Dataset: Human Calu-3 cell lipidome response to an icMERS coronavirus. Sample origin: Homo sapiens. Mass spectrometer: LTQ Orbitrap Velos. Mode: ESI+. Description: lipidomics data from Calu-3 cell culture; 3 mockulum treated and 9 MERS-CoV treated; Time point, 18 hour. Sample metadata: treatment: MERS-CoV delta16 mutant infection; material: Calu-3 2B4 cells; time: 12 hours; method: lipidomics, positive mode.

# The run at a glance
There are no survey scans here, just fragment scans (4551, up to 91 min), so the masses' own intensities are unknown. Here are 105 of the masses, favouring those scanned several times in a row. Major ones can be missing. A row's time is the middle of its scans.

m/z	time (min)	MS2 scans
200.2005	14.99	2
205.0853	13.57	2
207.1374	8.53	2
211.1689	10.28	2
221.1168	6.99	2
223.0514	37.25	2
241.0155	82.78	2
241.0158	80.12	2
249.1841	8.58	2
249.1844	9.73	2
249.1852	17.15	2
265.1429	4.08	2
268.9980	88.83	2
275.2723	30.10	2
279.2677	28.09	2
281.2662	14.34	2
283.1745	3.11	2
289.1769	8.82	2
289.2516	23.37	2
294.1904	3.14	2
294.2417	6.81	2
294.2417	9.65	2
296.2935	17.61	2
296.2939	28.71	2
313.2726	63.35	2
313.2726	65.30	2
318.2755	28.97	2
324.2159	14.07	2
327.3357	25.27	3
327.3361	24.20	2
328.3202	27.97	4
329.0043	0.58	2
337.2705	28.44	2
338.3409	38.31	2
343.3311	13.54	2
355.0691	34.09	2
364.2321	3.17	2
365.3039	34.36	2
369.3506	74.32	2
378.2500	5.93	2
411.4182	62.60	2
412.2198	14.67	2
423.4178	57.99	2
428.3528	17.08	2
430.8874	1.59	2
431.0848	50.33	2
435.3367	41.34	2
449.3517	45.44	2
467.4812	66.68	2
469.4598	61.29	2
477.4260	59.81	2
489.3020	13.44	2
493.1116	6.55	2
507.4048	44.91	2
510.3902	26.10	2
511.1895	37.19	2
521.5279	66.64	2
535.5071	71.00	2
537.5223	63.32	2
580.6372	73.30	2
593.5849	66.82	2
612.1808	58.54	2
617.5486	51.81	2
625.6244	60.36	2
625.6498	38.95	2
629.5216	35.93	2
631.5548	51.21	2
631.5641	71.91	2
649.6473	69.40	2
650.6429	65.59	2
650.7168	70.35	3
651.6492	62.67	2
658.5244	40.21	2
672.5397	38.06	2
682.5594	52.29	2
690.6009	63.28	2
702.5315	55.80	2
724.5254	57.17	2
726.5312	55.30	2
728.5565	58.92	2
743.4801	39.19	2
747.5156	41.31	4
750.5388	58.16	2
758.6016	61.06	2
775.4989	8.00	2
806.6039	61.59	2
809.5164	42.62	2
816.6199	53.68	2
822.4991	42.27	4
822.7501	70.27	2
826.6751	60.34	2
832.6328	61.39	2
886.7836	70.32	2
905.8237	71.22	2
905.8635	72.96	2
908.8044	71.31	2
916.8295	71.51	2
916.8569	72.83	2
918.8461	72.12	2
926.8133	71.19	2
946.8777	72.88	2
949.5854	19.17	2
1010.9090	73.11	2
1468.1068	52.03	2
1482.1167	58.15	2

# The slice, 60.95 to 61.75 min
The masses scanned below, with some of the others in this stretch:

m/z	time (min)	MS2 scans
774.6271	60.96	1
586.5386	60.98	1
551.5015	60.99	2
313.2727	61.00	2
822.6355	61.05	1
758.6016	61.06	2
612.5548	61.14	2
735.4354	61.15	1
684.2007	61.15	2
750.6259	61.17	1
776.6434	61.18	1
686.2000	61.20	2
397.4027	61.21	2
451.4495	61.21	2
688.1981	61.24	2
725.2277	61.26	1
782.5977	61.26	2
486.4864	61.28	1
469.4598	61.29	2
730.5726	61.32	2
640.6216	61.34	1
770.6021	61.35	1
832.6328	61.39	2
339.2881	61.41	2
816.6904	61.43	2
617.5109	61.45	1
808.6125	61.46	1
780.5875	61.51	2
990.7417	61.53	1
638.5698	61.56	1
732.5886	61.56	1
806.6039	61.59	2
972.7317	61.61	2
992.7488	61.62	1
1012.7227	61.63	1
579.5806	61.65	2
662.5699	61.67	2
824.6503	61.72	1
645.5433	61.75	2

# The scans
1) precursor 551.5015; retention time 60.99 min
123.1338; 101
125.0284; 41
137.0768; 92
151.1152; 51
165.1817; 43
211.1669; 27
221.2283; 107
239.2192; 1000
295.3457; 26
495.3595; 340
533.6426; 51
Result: Ion formula C35H67O4+; adduct and structure open. A better scan would help confirm this.

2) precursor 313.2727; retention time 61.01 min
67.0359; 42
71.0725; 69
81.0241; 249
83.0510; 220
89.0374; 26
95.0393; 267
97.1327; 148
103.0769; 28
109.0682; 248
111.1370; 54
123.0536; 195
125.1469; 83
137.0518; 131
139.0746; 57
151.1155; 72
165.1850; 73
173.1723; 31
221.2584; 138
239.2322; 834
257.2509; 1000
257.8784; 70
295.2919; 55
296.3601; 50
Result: Tentative composition C19H37O3+. A better scan would help confirm this.

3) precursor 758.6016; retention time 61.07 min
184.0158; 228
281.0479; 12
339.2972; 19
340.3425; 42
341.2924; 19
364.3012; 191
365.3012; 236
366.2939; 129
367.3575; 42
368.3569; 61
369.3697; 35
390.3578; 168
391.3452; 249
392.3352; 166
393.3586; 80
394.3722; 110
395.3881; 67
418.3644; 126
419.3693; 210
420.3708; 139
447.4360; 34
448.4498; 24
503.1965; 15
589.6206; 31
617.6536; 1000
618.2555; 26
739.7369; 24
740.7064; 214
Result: Tentative composition C43H85NO7P+. A better scan would help confirm this.

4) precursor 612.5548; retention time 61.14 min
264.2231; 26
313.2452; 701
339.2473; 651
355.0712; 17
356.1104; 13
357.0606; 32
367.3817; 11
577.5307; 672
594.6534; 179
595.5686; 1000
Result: Ion formula C37H74NO5+; adduct and structure open. A better scan would help confirm this. Much of the strong signal is not assigned to this ion.

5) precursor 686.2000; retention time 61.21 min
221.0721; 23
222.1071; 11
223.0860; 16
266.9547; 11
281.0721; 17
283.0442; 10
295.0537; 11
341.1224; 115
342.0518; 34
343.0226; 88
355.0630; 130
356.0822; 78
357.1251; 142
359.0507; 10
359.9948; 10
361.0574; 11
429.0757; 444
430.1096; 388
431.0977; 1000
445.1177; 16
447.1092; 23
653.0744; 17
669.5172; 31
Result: Reads as siloxane background ion. A better scan would help confirm this. Estimated probability 0.93.

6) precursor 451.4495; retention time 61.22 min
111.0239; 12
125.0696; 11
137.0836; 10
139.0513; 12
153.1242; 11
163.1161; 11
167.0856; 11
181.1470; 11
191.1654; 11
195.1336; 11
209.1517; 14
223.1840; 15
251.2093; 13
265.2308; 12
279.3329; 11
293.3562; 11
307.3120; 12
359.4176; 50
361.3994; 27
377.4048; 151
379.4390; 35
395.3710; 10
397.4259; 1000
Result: Tentative composition C30H59O2+. Another ion of the same compound would help confirm this. Much of the strong signal is not assigned to this ion.

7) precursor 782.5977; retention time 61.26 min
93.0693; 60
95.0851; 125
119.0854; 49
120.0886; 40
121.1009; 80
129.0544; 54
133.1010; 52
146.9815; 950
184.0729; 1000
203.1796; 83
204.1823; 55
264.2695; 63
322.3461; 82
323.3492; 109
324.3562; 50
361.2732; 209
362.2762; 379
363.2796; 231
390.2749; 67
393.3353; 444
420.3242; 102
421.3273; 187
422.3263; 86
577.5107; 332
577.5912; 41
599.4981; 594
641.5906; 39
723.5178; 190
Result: By mass alone: 133.1010 C10H13+, 129.0544 C6H9O3+, 121.1009 C9H13+, 95.0851 C7H11+, 93.0693 C7H9+.

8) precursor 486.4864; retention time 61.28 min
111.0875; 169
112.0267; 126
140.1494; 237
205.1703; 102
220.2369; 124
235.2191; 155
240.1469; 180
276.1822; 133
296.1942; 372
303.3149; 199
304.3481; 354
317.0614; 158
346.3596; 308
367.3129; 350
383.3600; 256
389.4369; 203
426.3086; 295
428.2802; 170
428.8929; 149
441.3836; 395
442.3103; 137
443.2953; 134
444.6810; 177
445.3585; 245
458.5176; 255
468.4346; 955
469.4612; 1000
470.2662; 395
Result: Tentative composition C30H64NO3+.

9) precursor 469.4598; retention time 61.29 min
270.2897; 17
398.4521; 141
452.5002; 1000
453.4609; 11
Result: Tentative composition C30H61O3+. A better scan would help confirm this. Much of the strong signal is not assigned to this ion.

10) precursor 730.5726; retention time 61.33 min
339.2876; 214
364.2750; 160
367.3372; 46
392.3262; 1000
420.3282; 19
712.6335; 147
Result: C41H81NO7P+; most likely C41H80NO7P as [M+H]+. No structure assigned. Estimated probability 0.86. Likely class: Glycerophospholipids.
Peak formulas, by exact mass: 392.3262: C25H44O3+• | 339.2876: C21H39O3+

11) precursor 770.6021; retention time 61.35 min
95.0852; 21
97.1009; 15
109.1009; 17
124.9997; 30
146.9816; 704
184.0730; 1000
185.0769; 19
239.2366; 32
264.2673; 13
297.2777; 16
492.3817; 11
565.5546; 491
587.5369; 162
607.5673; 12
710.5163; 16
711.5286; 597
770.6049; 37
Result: Tentative composition C42H86NNaO7P+. Estimated probability 0.81. Likely class: Glycerophospholipids.
Peak formulas, by exact mass: 770.6049: precursor | 711.5286: C39H77NaO7P+ (loss of C3H9N) | 565.5546: C37H73O3+ | 146.9816: C2H5NaO4P+

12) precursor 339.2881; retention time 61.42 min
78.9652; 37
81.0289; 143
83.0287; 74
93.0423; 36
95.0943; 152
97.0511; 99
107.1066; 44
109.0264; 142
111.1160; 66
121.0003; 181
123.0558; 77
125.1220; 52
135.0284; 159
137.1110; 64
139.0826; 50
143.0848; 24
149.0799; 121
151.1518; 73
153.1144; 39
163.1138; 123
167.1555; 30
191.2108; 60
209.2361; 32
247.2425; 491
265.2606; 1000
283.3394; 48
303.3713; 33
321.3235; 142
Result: Tentative composition C21H39O3+.

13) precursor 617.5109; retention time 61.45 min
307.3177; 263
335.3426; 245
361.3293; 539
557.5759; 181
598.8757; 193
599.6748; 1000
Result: Ion formula C37H70NaO5+; adduct and structure open. A better scan would help confirm this.

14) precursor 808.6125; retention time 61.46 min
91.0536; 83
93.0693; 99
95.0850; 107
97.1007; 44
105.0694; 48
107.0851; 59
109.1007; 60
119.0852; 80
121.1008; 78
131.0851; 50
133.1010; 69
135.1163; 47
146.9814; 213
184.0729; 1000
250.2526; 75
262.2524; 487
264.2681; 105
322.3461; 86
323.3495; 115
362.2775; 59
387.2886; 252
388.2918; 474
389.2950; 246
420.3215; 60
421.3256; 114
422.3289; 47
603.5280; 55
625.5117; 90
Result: By mass alone: 133.1010 C10H13+, 131.0851 C10H11+, 121.1008 C9H13+, 119.0852 C9H11+, 109.1007 C8H13+, 107.0851 C8H11+, 95.0850 C7H11+, 93.0693 C7H9+, 91.0536 C7H7+.

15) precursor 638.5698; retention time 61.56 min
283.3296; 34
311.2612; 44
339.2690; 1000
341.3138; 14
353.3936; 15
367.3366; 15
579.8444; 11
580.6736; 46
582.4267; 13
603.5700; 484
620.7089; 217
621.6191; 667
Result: Tentative composition C39H76NO5+. Much of the strong signal is not assigned to this ion.

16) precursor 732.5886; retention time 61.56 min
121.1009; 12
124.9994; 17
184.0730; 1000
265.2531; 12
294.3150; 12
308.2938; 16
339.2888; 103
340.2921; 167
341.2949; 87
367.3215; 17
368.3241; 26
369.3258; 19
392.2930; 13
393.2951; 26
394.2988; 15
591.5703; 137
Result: Tentative composition C41H83NO7P+. Estimated probability 0.81. Likely class: Glycerophospholipids.
Peak formulas, by exact mass: 591.5703: C39H75O3+ | 339.2888: C21H39O3+ | 184.0730: C5H15NO4P+

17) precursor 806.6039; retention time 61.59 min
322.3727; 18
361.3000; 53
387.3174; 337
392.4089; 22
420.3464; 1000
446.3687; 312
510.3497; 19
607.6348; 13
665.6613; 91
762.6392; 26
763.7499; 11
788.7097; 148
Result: Tentatively the lipid PE 42:4 (C47H86NO8P, [M+H-H2O]+). A better scan would help confirm this. Estimated probability 0.66.
Peak formulas, by exact mass: 420.3464: C26H46NO3+

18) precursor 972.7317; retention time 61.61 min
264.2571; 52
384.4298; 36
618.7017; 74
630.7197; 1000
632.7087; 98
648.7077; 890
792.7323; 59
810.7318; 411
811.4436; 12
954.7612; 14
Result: Ion formula C54H102NO13+; adduct and structure open. A better scan would help confirm this.

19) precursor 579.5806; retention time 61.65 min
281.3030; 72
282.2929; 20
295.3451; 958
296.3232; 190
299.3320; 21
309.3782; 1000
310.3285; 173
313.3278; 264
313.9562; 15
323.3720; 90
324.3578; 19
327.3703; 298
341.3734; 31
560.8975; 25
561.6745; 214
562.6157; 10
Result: Ion formula C37H75N2O2+; adduct and structure open. A better scan would help confirm this. Much of the strong signal is not assigned to this ion.

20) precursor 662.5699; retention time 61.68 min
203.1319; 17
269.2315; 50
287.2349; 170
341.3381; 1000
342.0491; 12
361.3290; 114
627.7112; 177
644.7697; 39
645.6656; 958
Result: Tentative composition C41H76NO5+. A better scan would help confirm this.

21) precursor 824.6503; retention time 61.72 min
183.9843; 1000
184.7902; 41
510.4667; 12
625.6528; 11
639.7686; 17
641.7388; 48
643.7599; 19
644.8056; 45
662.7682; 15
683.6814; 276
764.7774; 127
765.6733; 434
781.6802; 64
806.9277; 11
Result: Tentative composition C48H91NO7P+. A better scan would help confirm this. Much of the strong signal is not assigned to this ion.

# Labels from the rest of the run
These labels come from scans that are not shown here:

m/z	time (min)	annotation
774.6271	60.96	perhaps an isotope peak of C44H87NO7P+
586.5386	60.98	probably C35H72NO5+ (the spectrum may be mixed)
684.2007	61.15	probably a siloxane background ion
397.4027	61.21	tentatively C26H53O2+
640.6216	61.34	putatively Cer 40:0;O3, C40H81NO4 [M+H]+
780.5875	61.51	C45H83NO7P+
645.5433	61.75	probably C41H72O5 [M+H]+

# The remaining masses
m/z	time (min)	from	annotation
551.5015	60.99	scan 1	probably C35H67O4+
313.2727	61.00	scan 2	tentatively C19H37O3+
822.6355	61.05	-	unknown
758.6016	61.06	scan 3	tentatively C43H85NO7P+
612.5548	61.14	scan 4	probably C37H74NO5+ (the spectrum may be mixed)
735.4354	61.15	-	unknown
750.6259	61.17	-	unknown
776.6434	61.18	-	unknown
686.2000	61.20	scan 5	probably a siloxane background ion
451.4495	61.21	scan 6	tentatively C30H59O2+ (the spectrum may be mixed)
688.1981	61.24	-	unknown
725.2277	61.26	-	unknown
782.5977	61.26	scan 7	unknown
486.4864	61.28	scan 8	tentatively C30H64NO3+
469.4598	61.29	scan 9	tentatively C30H61O3+ (the spectrum may be mixed)
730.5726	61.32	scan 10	probably C41H80NO7P [M+H]+
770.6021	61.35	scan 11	tentatively C42H86NNaO7P+
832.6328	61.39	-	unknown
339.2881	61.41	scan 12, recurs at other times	tentatively C21H39O3+ (perhaps background, or a peak's tail)
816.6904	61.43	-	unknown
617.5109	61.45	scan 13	probably C37H70NaO5+
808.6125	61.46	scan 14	unknown
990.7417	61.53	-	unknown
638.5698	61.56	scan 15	tentatively C39H76NO5+ (the spectrum may be mixed)
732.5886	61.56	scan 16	tentatively C41H83NO7P+
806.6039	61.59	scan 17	tentatively PE 42:4, C47H86NO8P [M+H-H2O]+
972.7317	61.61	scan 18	probably C54H102NO13+
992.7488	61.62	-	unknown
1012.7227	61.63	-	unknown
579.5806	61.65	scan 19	probably C37H75N2O2+ (the spectrum may be mixed)
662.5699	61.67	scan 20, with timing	probably [M+NH4]+ of the molecule that gives 645.5433 (C41H72O5)
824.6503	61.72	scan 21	tentatively C48H91NO7P+ (the spectrum may be mixed)

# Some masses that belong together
- At 61.75 min, 2 masses probably come from one molecule, C41H72O5: 645.5433 [M+H]+ and 662.5699 [M+NH4]+.